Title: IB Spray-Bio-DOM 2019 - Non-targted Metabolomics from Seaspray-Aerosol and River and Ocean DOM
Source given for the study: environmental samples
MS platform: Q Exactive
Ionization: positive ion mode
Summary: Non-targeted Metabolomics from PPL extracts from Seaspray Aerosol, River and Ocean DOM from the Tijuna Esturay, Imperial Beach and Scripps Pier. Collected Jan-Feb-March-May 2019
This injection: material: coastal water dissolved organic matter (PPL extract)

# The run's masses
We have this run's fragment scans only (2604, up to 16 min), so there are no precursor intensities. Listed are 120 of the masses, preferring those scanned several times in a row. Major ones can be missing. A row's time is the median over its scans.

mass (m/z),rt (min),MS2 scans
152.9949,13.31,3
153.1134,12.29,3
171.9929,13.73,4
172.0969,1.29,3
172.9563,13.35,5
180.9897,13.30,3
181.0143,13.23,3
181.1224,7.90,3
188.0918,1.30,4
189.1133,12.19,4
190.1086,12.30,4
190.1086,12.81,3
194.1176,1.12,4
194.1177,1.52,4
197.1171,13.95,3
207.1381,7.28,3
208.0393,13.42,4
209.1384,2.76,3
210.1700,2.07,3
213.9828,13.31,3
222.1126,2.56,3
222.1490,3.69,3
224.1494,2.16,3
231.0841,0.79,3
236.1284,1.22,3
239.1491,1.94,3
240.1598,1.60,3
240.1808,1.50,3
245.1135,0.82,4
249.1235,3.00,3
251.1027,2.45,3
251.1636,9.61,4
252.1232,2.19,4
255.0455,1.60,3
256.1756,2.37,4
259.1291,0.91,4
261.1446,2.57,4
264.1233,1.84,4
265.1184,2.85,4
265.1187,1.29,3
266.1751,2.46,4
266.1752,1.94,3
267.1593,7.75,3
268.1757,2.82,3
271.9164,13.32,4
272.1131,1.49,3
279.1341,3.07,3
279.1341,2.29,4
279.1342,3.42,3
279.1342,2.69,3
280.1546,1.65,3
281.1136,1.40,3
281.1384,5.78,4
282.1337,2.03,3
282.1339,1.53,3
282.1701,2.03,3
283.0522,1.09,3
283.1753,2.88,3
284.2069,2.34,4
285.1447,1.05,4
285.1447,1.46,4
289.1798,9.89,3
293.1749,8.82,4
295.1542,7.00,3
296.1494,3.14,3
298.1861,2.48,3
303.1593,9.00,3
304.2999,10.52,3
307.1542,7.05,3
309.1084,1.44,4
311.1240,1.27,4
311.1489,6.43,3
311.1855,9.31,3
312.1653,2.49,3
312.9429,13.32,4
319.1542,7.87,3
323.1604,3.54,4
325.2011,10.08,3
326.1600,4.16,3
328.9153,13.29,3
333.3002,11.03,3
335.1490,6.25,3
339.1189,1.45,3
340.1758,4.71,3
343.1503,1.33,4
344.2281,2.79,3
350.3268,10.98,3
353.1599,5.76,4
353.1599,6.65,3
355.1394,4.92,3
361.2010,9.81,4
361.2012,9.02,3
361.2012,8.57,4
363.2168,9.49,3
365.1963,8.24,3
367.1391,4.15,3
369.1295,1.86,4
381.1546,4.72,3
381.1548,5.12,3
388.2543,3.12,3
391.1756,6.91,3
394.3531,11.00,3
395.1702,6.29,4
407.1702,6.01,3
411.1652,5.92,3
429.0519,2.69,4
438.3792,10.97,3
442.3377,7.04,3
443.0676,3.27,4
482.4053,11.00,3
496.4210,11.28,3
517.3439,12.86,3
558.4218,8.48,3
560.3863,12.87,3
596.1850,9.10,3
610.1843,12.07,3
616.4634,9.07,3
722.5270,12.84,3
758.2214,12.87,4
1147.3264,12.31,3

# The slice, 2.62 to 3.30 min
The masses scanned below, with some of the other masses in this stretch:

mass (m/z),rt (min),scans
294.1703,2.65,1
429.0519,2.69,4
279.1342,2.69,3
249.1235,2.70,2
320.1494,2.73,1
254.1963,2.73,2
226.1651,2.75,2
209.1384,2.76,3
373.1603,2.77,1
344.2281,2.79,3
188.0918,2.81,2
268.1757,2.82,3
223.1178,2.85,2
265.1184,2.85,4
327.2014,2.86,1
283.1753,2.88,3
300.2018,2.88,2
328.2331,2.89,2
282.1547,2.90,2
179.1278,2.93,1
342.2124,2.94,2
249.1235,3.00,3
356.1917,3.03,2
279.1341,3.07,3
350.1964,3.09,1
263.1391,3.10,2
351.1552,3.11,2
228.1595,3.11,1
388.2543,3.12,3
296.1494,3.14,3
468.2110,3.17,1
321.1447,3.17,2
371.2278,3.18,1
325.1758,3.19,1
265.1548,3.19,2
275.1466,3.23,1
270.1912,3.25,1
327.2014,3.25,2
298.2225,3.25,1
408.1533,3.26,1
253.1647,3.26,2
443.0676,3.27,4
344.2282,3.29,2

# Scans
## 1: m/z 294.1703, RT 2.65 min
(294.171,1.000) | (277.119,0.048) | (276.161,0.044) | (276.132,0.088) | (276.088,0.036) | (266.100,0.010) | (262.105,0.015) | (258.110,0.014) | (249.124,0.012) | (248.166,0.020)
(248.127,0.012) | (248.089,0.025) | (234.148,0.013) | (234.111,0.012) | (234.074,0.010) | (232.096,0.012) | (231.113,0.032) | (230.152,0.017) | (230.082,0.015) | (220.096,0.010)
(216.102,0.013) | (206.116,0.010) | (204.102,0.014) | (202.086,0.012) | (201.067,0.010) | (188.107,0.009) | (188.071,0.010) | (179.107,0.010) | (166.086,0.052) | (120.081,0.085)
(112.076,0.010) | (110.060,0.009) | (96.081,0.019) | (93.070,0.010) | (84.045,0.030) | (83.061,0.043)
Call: Tentative composition C16H24NO4+.

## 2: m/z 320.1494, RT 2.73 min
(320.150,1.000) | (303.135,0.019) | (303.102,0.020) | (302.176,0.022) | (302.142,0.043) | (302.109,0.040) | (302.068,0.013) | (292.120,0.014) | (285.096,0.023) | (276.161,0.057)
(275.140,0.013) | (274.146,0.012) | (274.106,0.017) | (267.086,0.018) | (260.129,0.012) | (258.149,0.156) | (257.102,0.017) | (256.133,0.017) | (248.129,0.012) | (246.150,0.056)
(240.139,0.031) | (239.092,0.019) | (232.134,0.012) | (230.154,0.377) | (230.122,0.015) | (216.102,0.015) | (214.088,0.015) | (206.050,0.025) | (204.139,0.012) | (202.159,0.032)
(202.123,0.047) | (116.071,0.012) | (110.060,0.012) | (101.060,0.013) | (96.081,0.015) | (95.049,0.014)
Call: C17H22NO5+; most likely C17H21NO5 as [M+H]+. No structure assigned. Estimated probability 0.87.
Annotated peaks: 202.123 C13H16NO+ | 202.159 C14H20N+ | 230.154 C15H20NO+ loss of C2H2O4 | 239.092 C12H15O5+ loss of C5H7N | 240.139 C16H18NO+ loss of CH4O4 | 246.150 C15H20NO2+ loss of C2H2O3 | 256.133 C16H18NO2+ loss of CH2O2 + H2O | 258.149 C16H20NO2+ loss of CH2O3 | 276.161 C16H22NO3+ loss of CO2 | 320.150 precursor

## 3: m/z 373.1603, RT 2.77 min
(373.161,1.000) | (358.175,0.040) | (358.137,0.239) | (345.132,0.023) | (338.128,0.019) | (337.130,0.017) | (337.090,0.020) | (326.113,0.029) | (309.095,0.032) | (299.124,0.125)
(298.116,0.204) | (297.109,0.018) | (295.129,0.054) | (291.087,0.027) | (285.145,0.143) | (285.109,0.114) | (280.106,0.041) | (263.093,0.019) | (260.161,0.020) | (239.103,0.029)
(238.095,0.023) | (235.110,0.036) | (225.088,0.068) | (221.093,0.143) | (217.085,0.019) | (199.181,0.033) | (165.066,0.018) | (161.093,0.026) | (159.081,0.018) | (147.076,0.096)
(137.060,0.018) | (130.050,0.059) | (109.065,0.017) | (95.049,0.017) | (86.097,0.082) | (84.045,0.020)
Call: Candidate ion formulas, none certain: C16H25N2O8+ 0.85. The first would be C16H24N2O8 as [M+H]+. If C16H25N2O8+: fragment formulas: 299.124 C13H19N2O6+, 297.109 C13H17N2O6+, 295.129 C14H19N2O5+, 291.087 C15H15O6+, 285.145 C13H21N2O5+, 285.109 C12H17N2O6+, 239.103 C11H15N2O4+, 225.088 C10H13N2O4+, 221.093 C11H13N2O3+, 217.085 C13H13O3+, 165.066 C8H9N2O2+, 159.081 C11H11O+, 147.076 C5H11N2O3+, 137.060 C8H9O2+, 130.050 C5H8NO3+, 109.065 C7H9O+, 95.049 C6H7O+, 86.097 C5H12N+, 84.045 C4H6NO+.

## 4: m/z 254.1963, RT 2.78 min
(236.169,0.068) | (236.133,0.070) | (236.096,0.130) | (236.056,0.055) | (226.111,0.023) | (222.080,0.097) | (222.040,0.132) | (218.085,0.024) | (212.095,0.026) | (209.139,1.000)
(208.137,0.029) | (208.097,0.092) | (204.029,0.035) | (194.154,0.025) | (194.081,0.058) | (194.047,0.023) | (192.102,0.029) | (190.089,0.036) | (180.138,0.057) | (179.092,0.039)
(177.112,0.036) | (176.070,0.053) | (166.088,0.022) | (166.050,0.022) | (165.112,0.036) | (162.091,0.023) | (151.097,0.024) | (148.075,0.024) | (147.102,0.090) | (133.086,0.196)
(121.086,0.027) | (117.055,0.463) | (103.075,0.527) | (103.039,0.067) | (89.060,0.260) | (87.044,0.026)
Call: Tentative composition C11H28NO5+. Estimated probability 0.59.
Annotated peaks: 89.060 C4H9O2+ | 103.039 C4H7O3+ | 103.075 C5H11O2+ | 117.055 C5H9O3+ | 133.086 C6H13O3+ | 209.139 C9H21O5+ loss of C2H7N

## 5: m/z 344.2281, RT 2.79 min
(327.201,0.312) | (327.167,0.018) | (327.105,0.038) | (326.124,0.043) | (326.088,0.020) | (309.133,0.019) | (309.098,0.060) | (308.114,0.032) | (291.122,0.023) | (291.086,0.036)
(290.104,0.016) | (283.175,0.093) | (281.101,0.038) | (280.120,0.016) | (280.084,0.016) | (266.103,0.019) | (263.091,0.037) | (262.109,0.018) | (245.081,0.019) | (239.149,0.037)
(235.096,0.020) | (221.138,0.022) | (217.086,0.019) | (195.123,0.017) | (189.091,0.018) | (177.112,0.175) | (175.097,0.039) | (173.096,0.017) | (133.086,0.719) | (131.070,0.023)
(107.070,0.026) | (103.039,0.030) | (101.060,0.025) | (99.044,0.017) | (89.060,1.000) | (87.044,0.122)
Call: [M+NH4]+ of C14H30O8; probably heptaethylene glycol, OCCOCCOCCOCCOCCOCCOCCO or a near isomer. Estimated probability 0.88.
Annotated peaks: 87.044 C4H7O2+ | 89.060 C4H9O2+ | 133.086 C6H13O3+ | 177.112 C8H17O4+ | 283.175 C12H27O7+ loss of C2H7NO | 327.201 C14H31O8+ loss of NH3

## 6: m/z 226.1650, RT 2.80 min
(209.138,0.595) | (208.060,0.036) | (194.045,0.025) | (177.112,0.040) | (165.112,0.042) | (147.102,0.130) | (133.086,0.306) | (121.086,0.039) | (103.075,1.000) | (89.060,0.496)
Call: Likely COCCOCCOCCOCCO (C9H20O5, [M+NH4]+). Estimated probability 0.81.
Annotated peaks: 89.060 C4H9O2+ | 103.075 C5H11O2+ (*CCOCCOC) | 133.086 C6H13O3+ | 147.102 C7H15O3+ (*CCOCCOCCOC) | 165.112 C7H17O4+ loss of C2H7NO | 209.138 C9H21O5+ loss of NH3
Structure candidates for C9H20O5 [M+NH4]+, most likely first: COCCOCCOCCOCCO (81%) | something else (19%)

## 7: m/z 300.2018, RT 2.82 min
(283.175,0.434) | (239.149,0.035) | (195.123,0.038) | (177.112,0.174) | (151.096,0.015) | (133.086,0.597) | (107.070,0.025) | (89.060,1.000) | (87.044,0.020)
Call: Likely Hexaethylene glycol, OCCOCCOCCOCCOCCOCCO (C12H26O7, [M+NH4]+). Estimated probability 0.77.
Annotated peaks: 89.060 C4H9O2+ (*CCOCCO) | 133.086 C6H13O3+ (*CCOCCOCCO) | 283.175 C12H27O7+ loss of NH3
Structure candidates for C12H26O7 [M+NH4]+, most likely first: Hexaethylene glycol, OCCOCCOCCOCCOCCOCCO (77%) | something else (23%)

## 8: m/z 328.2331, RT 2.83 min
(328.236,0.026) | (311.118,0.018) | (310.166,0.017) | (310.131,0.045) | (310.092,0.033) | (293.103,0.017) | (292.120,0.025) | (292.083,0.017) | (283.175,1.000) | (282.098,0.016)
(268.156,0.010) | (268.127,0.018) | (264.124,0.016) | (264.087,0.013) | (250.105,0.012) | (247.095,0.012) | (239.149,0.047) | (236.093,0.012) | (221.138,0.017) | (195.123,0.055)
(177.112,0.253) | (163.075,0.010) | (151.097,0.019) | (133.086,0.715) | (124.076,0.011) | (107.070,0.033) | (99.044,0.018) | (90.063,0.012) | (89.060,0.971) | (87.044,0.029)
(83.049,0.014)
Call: [M+NH4]+ of C14H30O7; best candidate, uncertain: CCOCCOCCOCCOCCOCCOCCO. Estimated probability 0.62.
Annotated peaks: 89.060 C4H9O2+ | 133.086 C6H13O3+ | 177.112 C8H17O4+ | 195.123 C8H19O5+ | 239.149 C10H23O6+ loss of C4H11NO | 283.175 C12H27O7+ loss of C2H7N | 328.236 precursor
Structure candidates for C14H30O7 [M+NH4]+, most likely first: CCOCCOCCOCCOCCOCCOCCO (62%) | something else (38%)

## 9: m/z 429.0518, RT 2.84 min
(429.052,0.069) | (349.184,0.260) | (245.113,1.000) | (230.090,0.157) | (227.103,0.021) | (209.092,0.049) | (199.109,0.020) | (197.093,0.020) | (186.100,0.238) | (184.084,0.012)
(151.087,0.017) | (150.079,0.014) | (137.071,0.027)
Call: Candidate ion formulas, none certain: C17H18ClN2O7S+ 0.41.

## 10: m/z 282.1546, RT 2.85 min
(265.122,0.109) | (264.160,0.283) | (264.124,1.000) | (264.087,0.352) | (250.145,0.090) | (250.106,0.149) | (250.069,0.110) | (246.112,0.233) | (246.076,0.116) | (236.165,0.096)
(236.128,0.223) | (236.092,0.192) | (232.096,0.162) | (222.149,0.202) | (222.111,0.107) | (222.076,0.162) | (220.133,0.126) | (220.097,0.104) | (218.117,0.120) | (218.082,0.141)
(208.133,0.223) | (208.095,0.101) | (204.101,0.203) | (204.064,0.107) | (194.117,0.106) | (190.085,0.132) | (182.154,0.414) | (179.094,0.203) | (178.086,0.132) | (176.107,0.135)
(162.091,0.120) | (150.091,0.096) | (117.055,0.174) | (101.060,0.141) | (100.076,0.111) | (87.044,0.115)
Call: Composition C11H24NO7+; not identified further. This scan alone may not settle the call.

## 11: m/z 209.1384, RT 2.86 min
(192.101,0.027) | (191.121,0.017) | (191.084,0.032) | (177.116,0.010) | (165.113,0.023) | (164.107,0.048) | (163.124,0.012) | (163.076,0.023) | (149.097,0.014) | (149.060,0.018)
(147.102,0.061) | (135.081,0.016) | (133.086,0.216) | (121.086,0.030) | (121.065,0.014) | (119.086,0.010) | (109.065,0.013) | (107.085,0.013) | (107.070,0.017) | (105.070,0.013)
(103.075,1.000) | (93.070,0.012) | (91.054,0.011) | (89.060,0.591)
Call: Comes out with scan 6, and the two masses fit one molecule, C9H20O5, as [M+NH4]+ there and [M+H]+ here. Likely COCCOCCOCCOCCO (C9H20O5, [M+H]+). Estimated probability 0.82.
Annotated peaks: 89.060 C4H9O2+ | 103.075 C5H11O2+ (*CCOCCOC) | 133.086 C6H13O3+ loss of C3H8O2 | 147.102 C7H15O3+ (*CCOCCOCCOC)
Structure candidates for C9H20O5 [M+H]+, most likely first: COCCOCCOCCOCCO (82%) | something else (18%)

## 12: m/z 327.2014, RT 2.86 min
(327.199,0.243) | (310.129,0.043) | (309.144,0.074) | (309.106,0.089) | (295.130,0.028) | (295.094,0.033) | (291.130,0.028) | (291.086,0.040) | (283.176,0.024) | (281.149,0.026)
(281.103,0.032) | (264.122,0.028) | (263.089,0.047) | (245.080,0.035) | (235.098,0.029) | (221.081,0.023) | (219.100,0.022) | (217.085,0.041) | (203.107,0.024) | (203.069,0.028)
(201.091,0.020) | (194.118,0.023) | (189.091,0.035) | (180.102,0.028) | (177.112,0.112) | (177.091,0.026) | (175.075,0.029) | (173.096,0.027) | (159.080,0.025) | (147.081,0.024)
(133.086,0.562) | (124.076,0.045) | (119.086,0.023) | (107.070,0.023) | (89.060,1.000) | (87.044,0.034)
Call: Elutes with scan 5, and the two masses fit one molecule, C14H30O8, as [M+NH4]+ there and [M+H]+ here. Tentatively heptaethylene glycol, OCCOCCOCCOCCOCCOCCOCCO or a related isomer (C14H30O8, [M+H]+). Estimated probability 0.70.
Annotated peaks: 89.060 C4H9O2+ | 133.086 C6H13O3+ | 177.112 C8H17O4+ | 327.199 precursor
Structure candidates for C14H30O8 [M+H]+, most likely first: heptaethylene glycol, OCCOCCOCCOCCOCCOCCOCCO (14%) | something else (86%)

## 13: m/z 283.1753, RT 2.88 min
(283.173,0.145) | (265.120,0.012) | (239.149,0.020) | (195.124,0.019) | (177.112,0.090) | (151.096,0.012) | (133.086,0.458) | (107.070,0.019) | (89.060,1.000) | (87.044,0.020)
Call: Comes out with scan 7, and together they fit one molecule, C12H26O7, as [M+NH4]+ there and [M+H]+ here. Hexaethylene glycol, C12H26O7, [M+H]+, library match (level 2). SMILES OCCOCCOCCOCCOCCOCCO.
Annotated peaks: 87.044 C4H7O2+ | 89.060 C4H9O2+ (*CCOCCO) | 133.086 C6H13O3+ (*CCOCCOCCO) | 151.096 C6H15O4+ (*OCCOCCOCCO) | 177.112 C8H17O4+ (*CCOCCOCCOCCO) | 195.124 C8H19O5+ (*OCCOCCOCCOCCO) | 239.149 C10H23O6+ loss of C2H4O | 283.173 precursor

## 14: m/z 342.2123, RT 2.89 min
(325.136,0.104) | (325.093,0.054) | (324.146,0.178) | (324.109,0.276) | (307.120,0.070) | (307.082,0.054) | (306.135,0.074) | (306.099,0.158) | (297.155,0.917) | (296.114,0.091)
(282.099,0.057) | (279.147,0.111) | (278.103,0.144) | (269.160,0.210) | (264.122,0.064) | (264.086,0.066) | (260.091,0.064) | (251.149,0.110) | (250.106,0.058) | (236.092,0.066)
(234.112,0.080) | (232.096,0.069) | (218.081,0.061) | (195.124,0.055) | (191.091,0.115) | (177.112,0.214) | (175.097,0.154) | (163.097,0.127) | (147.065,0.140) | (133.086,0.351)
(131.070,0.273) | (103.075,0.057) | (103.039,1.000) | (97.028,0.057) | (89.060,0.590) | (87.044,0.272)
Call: Tentatively CCOC(=O)COCCOCCOCCOCCOCCO or a related isomer (C14H28O8, [M+NH4]+). Estimated probability 0.50.
Annotated peaks: 87.044 C4H7O2+ | 89.060 C4H9O2+ | 97.028 C5H5O2+ | 103.039 C4H7O3+ | 103.075 C5H11O2+ | 131.070 C6H11O3+ | 133.086 C6H13O3+ | 147.065 C6H11O4+ | 163.097 C7H15O4+ | 175.097 C8H15O4+ | 177.112 C8H17O4+ | 251.149 C11H23O6+ loss of C3H9NO2 | 269.160 C11H25O7+ loss of C3H7NO | 297.155 C12H25O8+ loss of C2H7N
Structure candidates for C14H28O8 [M+NH4]+, most likely first: CCOC(=O)COCCOCCOCCOCCOCCO (42%) | something else (58%)

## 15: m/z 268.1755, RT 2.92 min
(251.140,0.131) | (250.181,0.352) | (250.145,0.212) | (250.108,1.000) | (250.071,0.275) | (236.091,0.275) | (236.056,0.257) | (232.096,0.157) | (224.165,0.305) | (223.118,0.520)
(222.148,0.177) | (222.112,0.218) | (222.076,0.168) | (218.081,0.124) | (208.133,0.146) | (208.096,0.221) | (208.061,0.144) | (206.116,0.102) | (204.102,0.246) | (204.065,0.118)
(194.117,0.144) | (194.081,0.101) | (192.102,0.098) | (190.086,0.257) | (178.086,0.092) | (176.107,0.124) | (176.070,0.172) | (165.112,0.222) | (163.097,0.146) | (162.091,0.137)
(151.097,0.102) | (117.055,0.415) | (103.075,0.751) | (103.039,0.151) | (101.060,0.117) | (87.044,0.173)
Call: Composition C11H26NO6+; not identified further. This scan alone may not settle the call.

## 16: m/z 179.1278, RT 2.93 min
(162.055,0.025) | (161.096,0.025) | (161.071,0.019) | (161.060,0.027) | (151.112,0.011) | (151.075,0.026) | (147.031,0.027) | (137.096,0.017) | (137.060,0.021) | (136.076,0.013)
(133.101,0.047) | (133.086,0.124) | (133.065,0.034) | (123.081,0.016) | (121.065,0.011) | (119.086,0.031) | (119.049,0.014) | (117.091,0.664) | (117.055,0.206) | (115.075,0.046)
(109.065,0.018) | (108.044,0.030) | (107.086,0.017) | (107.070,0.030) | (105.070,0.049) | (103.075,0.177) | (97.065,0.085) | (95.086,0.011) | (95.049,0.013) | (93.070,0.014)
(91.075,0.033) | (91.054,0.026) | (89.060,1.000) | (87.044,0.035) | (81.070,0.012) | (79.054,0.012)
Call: [M+H]+ of C8H18O4; best candidate, uncertain: 2-[2-(2-Ethoxyethoxy)ethoxy]ethanol, CCOCCOCCOCCO. Estimated probability 0.57. Class: Organooxygen compounds.
Annotated peaks: 89.060 C4H9O2+ loss of C4H10O2 | 97.065 C6H9O+ | 103.075 C5H11O2+ loss of C3H8O2 | 115.075 C6H11O2+ | 117.055 C5H9O3+ | 117.091 C6H13O2+ loss of C2H6O2 | 133.086 C6H13O3+ loss of C2H6O
Structure candidates for C8H18O4 [M+H]+, most likely first: 2-[2-(2-Ethoxyethoxy)ethoxy]ethanol, CCOCCOCCOCCO (57%) | 2-(2-(2-ethoxyethoxy)ethoxy)ethanol, COCCOCCOCCOC (10%) | something else (33%)

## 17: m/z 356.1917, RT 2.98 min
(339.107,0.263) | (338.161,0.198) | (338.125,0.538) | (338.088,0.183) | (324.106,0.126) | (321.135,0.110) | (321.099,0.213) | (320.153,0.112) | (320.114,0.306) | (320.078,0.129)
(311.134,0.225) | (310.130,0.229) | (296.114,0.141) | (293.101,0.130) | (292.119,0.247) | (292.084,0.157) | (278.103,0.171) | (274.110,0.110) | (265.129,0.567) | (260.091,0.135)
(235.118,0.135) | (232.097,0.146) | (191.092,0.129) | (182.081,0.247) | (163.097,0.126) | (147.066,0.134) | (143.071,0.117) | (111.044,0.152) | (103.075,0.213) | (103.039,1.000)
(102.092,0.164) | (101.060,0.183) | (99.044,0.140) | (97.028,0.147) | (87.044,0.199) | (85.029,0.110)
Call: Tentative composition C14H30NO9+. This scan alone may not settle the call. Estimated probability 0.79.
Annotated peaks: 85.029 C4H5O2+ | 87.044 C4H7O2+ | 97.028 C5H5O2+ | 99.044 C5H7O2+ | 101.060 C5H9O2+ | 103.039 C4H7O3+ | 103.075 C5H11O2+ | 111.044 C6H7O2+ | 143.071 C7H11O3+ | 147.066 C6H11O4+ | 163.097 C7H15O4+ | 182.081 C9H12NO3+ | 191.092 C8H15O5+ | 235.118 C10H19O6+ | 265.129 C11H21O7+ loss of C3H9NO2 | 311.134 C12H23O9+ loss of C2H7N

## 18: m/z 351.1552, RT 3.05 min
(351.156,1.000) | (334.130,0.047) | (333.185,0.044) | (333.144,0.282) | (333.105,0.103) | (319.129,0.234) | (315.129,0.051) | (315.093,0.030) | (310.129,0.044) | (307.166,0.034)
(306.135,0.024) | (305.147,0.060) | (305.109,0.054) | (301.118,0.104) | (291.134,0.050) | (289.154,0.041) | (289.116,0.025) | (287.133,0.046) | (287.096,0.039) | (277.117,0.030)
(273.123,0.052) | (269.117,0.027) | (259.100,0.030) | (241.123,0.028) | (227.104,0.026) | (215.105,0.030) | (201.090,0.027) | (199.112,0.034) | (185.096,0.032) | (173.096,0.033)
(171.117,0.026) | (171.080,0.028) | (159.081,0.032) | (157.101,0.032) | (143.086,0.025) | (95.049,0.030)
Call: Tentative composition C17H23N2O6+. Estimated probability 0.85.
Annotated peaks: 95.049 C6H7O+ | 143.086 C11H11+ | 157.101 C12H13+ | 159.081 C11H11O+ | 171.080 C12H11O+ | 171.117 C13H15+ | 173.096 C12H13O+ | 185.096 C13H13O+ | 199.112 C14H15O+ | 241.123 C16H17O2+ | 273.123 C15H17N2O3+ loss of C2H6O3 | 291.134 C15H19N2O4+ loss of C2H4O2 | 301.118 C16H17N2O4+ | 307.166 C16H23N2O4+ loss of CO2 | 310.129 C15H20NO6+ loss of C2H3N | 319.129 C16H19N2O5+ loss of CH4O | 333.144 C17H21N2O5+ loss of H2O | 351.156 precursor

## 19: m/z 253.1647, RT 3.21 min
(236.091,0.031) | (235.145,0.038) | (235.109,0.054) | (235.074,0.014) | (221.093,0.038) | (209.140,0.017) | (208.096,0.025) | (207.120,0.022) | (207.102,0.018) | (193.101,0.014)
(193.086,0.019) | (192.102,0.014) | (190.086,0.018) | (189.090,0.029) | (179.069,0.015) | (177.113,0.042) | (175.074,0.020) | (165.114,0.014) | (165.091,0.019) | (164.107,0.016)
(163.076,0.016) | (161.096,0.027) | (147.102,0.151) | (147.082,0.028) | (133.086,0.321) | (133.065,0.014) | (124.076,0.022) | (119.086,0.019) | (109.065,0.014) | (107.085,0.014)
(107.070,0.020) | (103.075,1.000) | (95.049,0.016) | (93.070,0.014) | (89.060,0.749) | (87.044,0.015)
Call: Tentatively 2,5,8,11,14-Pentaoxahexadecan-16-ol, COCCOCCOCCOCCOCCO or a related isomer (C11H24O6, [M+H]+). Estimated probability 0.56.
Annotated peaks: 89.060 C4H9O2+ | 103.075 C5H11O2+ | 133.086 C6H13O3+ | 147.102 C7H15O3+ | 177.113 C8H17O4+ loss of C3H8O2
Structure candidates for C11H24O6 [M+H]+, most likely first: 2,5,8,11,14-Pentaoxahexadecan-16-ol, COCCOCCOCCOCCOCCO (22%) | something else (78%)

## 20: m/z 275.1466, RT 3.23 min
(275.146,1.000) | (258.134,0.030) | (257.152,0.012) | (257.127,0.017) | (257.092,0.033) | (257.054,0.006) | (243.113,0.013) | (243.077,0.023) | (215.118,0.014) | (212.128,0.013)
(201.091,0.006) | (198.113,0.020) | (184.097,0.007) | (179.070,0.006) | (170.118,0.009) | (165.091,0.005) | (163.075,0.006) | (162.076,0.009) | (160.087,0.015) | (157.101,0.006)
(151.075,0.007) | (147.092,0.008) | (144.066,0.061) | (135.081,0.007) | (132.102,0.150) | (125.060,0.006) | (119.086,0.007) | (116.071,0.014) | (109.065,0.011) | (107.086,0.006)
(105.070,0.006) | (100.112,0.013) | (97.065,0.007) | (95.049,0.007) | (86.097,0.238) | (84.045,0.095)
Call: Appears at about the same time as scan 19, and the two masses fit one molecule, C11H24O6, as [M+H]+ there and [M+Na]+ here. Going by this scan only: Small ions: 132.102 C6H14NO2+, 116.071 C5H10NO2+, 100.112 C6H14N+, 86.097 C5H12N+, 84.045 C4H6NO+. Commonly read as 86.097 (leucine or isoleucine immonium), 84.045 (glutamate or glutamine fragment), though other structures fit.

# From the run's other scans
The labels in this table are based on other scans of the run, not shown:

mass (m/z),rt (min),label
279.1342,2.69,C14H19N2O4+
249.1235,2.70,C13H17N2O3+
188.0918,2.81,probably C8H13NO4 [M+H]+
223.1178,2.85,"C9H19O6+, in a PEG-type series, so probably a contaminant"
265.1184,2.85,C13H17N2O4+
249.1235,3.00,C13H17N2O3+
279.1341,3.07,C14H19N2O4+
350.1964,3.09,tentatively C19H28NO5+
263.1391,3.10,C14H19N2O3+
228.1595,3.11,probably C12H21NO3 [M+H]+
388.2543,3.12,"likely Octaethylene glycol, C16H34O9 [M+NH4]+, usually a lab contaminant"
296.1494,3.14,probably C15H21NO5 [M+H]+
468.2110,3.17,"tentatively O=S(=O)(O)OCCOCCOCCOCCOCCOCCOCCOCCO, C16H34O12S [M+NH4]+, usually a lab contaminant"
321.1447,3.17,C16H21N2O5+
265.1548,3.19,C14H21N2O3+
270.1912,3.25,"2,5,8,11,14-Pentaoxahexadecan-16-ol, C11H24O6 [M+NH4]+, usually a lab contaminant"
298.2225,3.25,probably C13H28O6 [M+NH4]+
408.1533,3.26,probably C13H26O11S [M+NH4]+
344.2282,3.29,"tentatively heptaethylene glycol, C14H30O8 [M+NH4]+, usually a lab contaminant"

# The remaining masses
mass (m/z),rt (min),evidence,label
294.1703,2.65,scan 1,tentatively C16H24NO4+
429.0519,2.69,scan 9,unknown
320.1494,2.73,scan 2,probably C17H21NO5 [M+H]+
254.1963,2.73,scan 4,tentatively C11H28NO5+
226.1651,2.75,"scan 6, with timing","probably [M+NH4]+ of the molecule that gives 209.1384 (likely COCCOCCOCCOCCO), usually a lab contaminant"
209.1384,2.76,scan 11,"likely COCCOCCOCCOCCO, C9H20O5 [M+H]+, usually a lab contaminant"
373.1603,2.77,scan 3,unknown
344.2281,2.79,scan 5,"likely heptaethylene glycol or an isomer, C14H30O8 [M+NH4]+, usually a lab contaminant"
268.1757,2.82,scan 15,"probably C11H26NO6+, in a PEG-type series, so probably a contaminant"
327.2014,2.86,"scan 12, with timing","probably [M+H]+ of the molecule that gives 344.2281 (likely heptaethylene glycol or an isomer), usually a lab contaminant"
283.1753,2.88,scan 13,"putatively Hexaethylene glycol, C12H26O7 [M+H]+, usually a lab contaminant"
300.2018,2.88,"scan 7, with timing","probably [M+NH4]+ of the molecule that gives 283.1753 (putatively Hexaethylene glycol), usually a lab contaminant"
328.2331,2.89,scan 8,"tentatively CCOCCOCCOCCOCCOCCOCCO, C14H30O7 [M+NH4]+, usually a lab contaminant"
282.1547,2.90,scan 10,probably C11H24NO7+
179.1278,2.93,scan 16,"tentatively 2-[2-(2-Ethoxyethoxy)ethoxy]ethanol, C8H18O4 [M+H]+, usually a lab contaminant"
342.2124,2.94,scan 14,"tentatively CCOC(=O)COCCOCCOCCOCCOCCO or an isomer, C14H28O8 [M+NH4]+, usually a lab contaminant"
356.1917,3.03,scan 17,tentatively C14H30NO9+
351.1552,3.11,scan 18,tentatively C17H23N2O6+
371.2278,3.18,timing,"probably [M+H]+ of the molecule that gives 388.2543 (likely Octaethylene glycol), usually a lab contaminant"
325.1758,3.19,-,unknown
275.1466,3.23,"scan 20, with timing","probably [M+Na]+ of the molecule that gives 270.1912 (2,5,8,11,14-Pentaoxahexadecan-16-ol), usually a lab contaminant"
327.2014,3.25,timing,"probably [M+H]+ of the molecule that gives 344.2282 (tentatively heptaethylene glycol), usually a lab contaminant"
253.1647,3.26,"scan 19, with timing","probably [M+H]+ of the molecule that gives 270.1912 (2,5,8,11,14-Pentaoxahexadecan-16-ol), usually a lab contaminant"
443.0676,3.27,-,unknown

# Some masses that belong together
- At 2.76 min, 2 masses probably come from one molecule, likely COCCOCCOCCOCCO (C9H20O5), usually a lab contaminant: 209.1384 [M+H]+ and 226.1651 [M+NH4]+.
- At 2.79 min, 2 masses probably come from one molecule, likely heptaethylene glycol or an isomer (C14H30O8), usually a lab contaminant: 344.2281 [M+NH4]+ and 327.2014 [M+H]+.
- At 2.88 min, 2 masses probably come from one molecule, putatively Hexaethylene glycol (C12H26O7), usually a lab contaminant: 283.1753 [M+H]+ and 300.2018 [M+NH4]+.
- At 3.12 min, 2 masses probably come from one molecule, likely Octaethylene glycol (C16H34O9), usually a lab contaminant: 388.2543 [M+NH4]+ and 371.2278 [M+H]+.
- At 3.25 min, 3 masses probably come from one molecule, 2,5,8,11,14-Pentaoxahexadecan-16-ol (C11H24O6), usually a lab contaminant: 270.1912 [M+NH4]+, 253.1647 [M+H]+ and 275.1466 [M+Na]+.
- At 3.29 min, 2 masses probably come from one molecule, tentatively heptaethylene glycol (C14H30O8), usually a lab contaminant: 344.2282 [M+NH4]+ and 327.2014 [M+H]+.